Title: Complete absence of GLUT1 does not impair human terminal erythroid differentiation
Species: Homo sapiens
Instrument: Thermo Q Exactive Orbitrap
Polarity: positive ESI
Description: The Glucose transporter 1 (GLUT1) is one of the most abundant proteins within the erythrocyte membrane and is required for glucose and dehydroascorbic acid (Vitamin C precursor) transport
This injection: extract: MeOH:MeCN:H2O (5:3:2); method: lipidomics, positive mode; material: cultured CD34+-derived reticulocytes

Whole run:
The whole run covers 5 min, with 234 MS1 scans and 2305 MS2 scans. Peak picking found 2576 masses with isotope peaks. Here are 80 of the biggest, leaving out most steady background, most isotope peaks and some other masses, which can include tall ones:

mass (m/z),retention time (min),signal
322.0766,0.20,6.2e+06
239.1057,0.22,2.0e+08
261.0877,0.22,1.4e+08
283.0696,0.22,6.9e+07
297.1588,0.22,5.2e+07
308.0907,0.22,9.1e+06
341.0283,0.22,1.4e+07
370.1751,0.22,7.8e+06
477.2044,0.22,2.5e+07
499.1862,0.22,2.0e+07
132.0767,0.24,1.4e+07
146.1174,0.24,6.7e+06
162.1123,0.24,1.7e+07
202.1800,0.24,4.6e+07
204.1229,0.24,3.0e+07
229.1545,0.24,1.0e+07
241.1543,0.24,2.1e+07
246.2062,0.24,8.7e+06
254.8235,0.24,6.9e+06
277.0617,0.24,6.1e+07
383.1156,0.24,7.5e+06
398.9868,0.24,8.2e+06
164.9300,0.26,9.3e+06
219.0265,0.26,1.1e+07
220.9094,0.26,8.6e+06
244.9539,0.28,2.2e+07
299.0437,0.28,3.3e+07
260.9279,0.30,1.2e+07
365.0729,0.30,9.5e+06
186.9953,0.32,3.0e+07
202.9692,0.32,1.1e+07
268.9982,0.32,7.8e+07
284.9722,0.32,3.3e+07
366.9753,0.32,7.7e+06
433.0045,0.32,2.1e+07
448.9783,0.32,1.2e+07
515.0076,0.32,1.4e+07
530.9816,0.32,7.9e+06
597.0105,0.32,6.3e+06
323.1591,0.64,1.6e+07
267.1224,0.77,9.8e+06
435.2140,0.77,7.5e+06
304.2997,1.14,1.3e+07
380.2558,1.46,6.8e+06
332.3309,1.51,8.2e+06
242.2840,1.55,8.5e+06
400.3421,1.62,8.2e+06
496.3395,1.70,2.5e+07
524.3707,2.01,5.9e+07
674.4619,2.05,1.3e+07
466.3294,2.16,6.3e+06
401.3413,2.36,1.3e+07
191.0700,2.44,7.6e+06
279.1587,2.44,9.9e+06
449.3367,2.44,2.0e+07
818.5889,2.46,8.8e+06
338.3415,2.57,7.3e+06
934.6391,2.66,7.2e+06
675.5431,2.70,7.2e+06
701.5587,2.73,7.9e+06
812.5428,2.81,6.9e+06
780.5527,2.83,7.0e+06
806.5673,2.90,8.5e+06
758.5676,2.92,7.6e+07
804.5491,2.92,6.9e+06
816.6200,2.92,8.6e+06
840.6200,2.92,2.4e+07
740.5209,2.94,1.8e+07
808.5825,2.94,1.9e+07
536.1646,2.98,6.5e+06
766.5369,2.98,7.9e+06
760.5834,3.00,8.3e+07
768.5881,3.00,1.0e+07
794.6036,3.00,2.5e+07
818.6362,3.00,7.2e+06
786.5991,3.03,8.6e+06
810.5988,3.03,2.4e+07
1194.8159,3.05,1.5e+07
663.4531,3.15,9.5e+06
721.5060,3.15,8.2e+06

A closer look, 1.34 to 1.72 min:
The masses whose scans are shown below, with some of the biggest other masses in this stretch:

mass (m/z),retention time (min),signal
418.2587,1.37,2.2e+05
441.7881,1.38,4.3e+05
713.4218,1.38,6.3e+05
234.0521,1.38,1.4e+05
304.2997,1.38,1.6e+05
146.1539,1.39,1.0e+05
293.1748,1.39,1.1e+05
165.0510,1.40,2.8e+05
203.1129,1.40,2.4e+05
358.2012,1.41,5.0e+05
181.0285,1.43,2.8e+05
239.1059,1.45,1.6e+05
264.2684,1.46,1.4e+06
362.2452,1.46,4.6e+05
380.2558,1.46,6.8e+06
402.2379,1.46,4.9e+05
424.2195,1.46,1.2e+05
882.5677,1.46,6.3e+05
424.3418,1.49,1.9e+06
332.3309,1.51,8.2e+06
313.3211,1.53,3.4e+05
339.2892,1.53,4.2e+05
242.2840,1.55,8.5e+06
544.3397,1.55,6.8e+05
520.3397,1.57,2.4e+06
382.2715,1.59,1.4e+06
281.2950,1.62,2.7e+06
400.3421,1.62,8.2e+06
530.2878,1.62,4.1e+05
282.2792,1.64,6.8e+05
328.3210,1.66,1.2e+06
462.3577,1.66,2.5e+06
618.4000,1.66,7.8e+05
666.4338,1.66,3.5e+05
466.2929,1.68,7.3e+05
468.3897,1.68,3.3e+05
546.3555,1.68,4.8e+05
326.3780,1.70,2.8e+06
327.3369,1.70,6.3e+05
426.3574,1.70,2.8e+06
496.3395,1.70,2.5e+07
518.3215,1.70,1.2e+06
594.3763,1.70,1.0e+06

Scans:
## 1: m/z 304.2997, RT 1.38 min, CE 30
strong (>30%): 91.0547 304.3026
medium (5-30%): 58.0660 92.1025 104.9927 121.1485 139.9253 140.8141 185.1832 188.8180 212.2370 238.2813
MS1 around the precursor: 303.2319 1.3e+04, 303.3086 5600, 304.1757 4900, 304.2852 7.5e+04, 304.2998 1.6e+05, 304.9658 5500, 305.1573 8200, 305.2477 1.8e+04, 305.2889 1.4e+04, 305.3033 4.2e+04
Candidate ion formulas, none certain: C21H38N+ 0.74. Under C21H38N+: assigned ions: 212.2370 C14H30N+, 91.0547 C7H7+, 58.0660 C3H8N+.

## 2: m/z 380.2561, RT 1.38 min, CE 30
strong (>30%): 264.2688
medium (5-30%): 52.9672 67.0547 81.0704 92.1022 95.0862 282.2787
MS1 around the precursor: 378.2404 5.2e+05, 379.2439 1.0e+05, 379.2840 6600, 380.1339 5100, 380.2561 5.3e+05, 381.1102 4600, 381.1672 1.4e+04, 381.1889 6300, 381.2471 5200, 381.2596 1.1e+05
Probably SPBP 18:1;O2, C18H38NO5P, as [M+H]+. Much of the strong signal is not assigned to this ion.

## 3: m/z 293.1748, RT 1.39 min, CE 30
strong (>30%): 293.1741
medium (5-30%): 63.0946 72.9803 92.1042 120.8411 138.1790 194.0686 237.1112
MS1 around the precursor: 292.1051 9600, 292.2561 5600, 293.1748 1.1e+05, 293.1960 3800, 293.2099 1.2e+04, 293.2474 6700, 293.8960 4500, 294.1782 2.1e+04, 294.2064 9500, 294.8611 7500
The ion is C17H25O4+. This scan alone may not settle the call.

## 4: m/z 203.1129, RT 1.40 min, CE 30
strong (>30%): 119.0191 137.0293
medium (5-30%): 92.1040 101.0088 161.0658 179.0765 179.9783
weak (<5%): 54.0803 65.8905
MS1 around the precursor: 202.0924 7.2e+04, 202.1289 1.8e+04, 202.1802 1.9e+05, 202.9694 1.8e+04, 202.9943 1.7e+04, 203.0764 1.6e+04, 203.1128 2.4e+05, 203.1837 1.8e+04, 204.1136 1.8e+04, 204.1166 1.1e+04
Reads as magnesium adduct ion (MgC8H19O4+). (p = 0.80)

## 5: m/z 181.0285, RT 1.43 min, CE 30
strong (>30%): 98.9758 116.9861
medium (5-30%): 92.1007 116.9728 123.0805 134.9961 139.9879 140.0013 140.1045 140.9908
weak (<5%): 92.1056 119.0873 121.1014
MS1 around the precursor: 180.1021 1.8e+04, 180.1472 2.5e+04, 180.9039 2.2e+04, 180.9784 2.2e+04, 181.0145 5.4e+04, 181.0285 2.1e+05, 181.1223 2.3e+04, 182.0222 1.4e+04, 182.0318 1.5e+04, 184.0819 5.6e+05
Reads as inorganic or metal-containing ion. (p = 0.80)

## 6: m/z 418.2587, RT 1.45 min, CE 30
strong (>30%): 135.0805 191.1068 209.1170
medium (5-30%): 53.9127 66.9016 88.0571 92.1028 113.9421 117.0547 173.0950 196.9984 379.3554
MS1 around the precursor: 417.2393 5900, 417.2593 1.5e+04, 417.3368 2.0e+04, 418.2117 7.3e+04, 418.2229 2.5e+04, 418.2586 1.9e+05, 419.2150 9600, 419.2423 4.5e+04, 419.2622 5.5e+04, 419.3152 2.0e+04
Likely formula C24H32O5 ([M+NH4]+, ion C24H36NO5+). (p = 0.97). Likely class: Benzene and substituted derivatives.
Ranked candidates for C24H32O5 [M+NH4]+:
  CCCOCC(O)COc1ccc(C(C)(C)c2ccc(OCC3CO3)cc2)cc1, p=27%
  CC(C)OCC(O)COc1ccc(C(C)(C)c2ccc(OCC3CO3)cc2)cc1 (in silico), p=16%
  not listed, p=57%
Fragment ions:
  209.1170 C12H17O3+
  191.1068 C12H15O2+
  135.0805 C9H11O+
  117.0547 C5H9O3+

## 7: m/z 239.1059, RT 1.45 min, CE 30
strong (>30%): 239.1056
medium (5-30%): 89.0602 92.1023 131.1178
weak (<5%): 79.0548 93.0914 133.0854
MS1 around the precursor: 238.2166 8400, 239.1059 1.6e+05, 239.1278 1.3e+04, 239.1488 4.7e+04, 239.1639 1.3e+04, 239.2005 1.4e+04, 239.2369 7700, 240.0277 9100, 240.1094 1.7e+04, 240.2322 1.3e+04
[M+H]+ of C8H18N2O4S; best candidate, uncertain: 4-(2-Hydroxyethyl)-1-piperazineethanesulfonic acid, O=S(=O)(O)CCN1CCN(CCO)CC1. This scan alone may not settle the call. (p = 0.51).
Ranked candidates for C8H18N2O4S [M+H]+:
  4-(2-Hydroxyethyl)-1-piperazineethanesulfonic acid, O=S(=O)(O)CCN1CCN(CCO)CC1, p=51%
  not listed, p=49%
Fragment ions:
  239.1056 precursor
  133.0854 C6H13O3+
  131.1178 C6H15N2O+
  89.0602 C4H9O2+
  79.0548 C6H7+

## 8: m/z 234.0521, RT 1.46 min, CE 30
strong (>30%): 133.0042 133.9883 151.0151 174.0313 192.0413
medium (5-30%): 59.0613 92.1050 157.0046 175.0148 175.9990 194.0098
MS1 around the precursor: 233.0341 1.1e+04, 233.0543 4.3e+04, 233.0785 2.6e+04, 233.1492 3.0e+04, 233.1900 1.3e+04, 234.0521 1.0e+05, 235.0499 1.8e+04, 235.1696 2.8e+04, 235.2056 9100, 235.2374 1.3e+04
Precursor loses C2H2O to 192.0413, C2H4O2 to 174.0313.

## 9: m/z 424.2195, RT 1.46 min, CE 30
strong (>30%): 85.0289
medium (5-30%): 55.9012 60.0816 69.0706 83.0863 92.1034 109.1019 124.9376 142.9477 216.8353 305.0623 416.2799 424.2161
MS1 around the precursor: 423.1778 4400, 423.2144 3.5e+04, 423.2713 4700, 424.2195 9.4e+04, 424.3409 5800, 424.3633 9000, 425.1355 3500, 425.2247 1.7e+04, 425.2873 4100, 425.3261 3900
Elutes with scan 2, and the two masses fit one molecule, C18H38NO5P, as [M+H]+ there and [M+2Na-H]+ here. Without that clue: Unknown.

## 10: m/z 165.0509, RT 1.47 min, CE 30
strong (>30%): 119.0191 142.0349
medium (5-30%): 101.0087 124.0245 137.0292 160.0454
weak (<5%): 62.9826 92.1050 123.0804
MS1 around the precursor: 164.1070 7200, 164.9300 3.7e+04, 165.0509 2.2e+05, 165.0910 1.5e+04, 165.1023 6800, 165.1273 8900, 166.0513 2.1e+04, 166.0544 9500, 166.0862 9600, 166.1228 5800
Reads as magnesium adduct ion (MgC6H9N2O2+). (p = 0.94)

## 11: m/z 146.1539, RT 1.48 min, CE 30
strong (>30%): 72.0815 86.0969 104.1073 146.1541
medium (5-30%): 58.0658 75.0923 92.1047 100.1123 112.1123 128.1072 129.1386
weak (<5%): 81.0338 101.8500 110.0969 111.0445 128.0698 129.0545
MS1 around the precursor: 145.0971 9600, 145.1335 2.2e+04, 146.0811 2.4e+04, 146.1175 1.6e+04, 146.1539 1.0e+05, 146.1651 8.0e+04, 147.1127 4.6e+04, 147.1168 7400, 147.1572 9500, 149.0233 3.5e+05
Likely formula C8H19NO ([M+H]+, ion C8H20NO+). (p = 0.86) Likely class: Organonitrogen compounds. The spectrum may be mixed.
Fragment ions:
  146.1541 precursor
  112.1123 C7H14N+
  104.1073 C5H14NO+ (loss of C3H6)
  100.1123 C6H14N+ (loss of C2H6O)
  86.0969 C5H12N+ (loss of C3H8O)
  72.0815 C4H10N+ (loss of C4H10O)
  58.0658 C3H8N+ (loss of C5H12O)

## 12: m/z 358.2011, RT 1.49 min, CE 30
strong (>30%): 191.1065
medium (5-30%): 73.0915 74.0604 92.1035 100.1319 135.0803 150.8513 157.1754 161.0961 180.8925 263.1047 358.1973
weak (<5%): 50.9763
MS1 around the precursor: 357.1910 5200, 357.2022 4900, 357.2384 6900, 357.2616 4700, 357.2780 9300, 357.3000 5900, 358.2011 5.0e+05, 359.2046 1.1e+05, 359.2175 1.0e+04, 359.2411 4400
[M+NH4]+ of C21H24O4, probably Bisphenol A diglycidyl ether, CC(C)(c1ccc(OCC2CO2)cc1)c1ccc(OCC2CO2)cc1. (p = 0.87). Likely class: Benzene and substituted derivatives. This scan alone may not settle the call.
Ranked candidates for C21H24O4 [M+NH4]+:
  Bisphenol A diglycidyl ether, CC(C)(c1ccc(OCC2CO2)cc1)c1ccc(OCC2CO2)cc1, p=87%
  not listed, p=13%
Fragment ions:
  191.1065 C12H15O2+ from *C(C)(C)c1ccc(OCC2CO2)cc1
  161.0961 C11H13O+
  135.0803 C9H11O+

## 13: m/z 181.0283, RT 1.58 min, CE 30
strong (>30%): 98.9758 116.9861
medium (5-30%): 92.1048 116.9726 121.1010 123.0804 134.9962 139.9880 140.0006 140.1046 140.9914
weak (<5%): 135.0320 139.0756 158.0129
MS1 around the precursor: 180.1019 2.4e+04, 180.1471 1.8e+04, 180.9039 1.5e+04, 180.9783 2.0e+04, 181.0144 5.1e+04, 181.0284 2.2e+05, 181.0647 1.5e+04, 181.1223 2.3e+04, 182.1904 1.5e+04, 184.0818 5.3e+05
Reads as inorganic or metal-containing ion. (p = 0.80)

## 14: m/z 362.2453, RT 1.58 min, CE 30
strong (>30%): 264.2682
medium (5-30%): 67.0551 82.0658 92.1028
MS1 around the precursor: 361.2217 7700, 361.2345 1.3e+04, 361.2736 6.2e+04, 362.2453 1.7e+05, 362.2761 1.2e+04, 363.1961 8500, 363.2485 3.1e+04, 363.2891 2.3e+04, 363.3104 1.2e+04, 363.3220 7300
[M+H-H2O]+ of SPBP 18:1;O2, C18H38NO5P. (p = 0.95).
Fragment ions:
  264.2682 C18H34N+ (loss of H3PO4)
  82.0658 C5H8N+
  67.0551 C5H7+

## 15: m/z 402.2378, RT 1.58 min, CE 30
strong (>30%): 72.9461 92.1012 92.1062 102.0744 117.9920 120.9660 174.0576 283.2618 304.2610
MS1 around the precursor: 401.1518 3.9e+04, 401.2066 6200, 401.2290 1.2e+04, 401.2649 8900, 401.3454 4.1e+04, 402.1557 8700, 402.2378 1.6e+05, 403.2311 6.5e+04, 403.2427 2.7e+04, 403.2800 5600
Appears at about the same time as scan 2, and together they fit one molecule, C18H38NO5P, as [M+H]+ there and [M+Na]+ here. The ion is then C18H38NNaO5P+.

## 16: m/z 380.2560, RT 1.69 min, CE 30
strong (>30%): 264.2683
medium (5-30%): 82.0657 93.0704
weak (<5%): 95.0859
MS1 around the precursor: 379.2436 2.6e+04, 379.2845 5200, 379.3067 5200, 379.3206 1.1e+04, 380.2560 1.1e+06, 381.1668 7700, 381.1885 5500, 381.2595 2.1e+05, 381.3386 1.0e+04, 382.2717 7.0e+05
SPBP 18:1;O2, C18H38NO5P, [M+H]+ (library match).
Fragment ions:
  95.0859 C7H11+
  93.0704 C7H9+
  82.0657 C5H8N+

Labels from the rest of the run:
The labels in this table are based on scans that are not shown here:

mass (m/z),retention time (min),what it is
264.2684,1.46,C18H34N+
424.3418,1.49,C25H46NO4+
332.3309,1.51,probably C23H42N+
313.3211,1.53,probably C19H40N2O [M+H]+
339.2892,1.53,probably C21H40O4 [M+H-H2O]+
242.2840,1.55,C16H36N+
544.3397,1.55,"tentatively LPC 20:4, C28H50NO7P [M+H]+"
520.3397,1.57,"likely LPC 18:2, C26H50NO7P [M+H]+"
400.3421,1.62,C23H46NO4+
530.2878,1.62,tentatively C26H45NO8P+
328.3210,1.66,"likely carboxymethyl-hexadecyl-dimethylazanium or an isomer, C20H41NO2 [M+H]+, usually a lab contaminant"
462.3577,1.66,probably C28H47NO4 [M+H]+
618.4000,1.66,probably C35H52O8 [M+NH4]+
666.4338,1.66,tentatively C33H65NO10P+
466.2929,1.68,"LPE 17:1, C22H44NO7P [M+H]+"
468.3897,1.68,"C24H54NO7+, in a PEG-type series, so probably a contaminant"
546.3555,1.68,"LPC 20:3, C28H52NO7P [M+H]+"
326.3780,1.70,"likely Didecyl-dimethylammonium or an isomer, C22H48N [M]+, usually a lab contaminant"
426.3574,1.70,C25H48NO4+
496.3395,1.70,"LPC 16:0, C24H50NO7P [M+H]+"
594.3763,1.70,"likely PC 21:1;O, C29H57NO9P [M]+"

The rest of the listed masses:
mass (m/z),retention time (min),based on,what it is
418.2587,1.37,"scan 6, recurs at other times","probably C24H32O5 [M+NH4]+ (perhaps background, or a peak's tail)"
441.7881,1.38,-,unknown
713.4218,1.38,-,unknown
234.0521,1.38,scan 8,unknown
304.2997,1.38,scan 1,unknown
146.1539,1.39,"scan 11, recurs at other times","probably C8H19NO [M+H]+ (the spectrum may be mixed) (perhaps background, or a peak's tail)"
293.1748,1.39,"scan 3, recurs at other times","probably C17H25O4+ (perhaps background, or a peak's tail)"
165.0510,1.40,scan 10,probably a magnesium adduct ion
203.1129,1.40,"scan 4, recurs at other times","probably a magnesium adduct ion (perhaps background, or a peak's tail)"
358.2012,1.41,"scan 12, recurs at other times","likely Bisphenol A diglycidyl ether, C21H24O4 [M+NH4]+, usually a lab contaminant (perhaps background, or a peak's tail)"
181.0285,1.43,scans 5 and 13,probably an inorganic or metal-containing ion
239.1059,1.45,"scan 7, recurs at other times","tentatively 4-(2-Hydroxyethyl)-1-piperazineethanesulfonic acid, C8H18N2O4S [M+H]+, usually a lab contaminant (perhaps background, or a peak's tail)"
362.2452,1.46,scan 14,"SPBP 18:1;O2, C18H38NO5P [M+H-H2O]+"
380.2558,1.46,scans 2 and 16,"likely SPBP 18:1;O2, C18H38NO5P [M+H]+ (the spectrum may be mixed)"
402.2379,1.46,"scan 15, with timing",probably [M+Na]+ of the molecule that gives 380.2558 (likely SPBP 18:1;O2)
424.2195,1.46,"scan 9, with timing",probably [M+2Na-H]+ of the molecule that gives 380.2558 (likely SPBP 18:1;O2)
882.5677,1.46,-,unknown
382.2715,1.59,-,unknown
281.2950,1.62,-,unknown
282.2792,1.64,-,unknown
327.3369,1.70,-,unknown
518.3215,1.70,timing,probably [M+Na]+ of the molecule that gives 496.3395 (LPC 16:0)

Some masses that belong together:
- At 1.46 min, 3 masses probably come from one molecule, likely SPBP 18:1;O2 (C18H38NO5P): 380.2558 [M+H]+, 402.2379 [M+Na]+ and 424.2195 [M+2Na-H]+.
- At 1.70 min, 2 masses probably come from one molecule, LPC 16:0 (C24H50NO7P): 496.3395 [M+H]+ and 518.3215 [M+Na]+.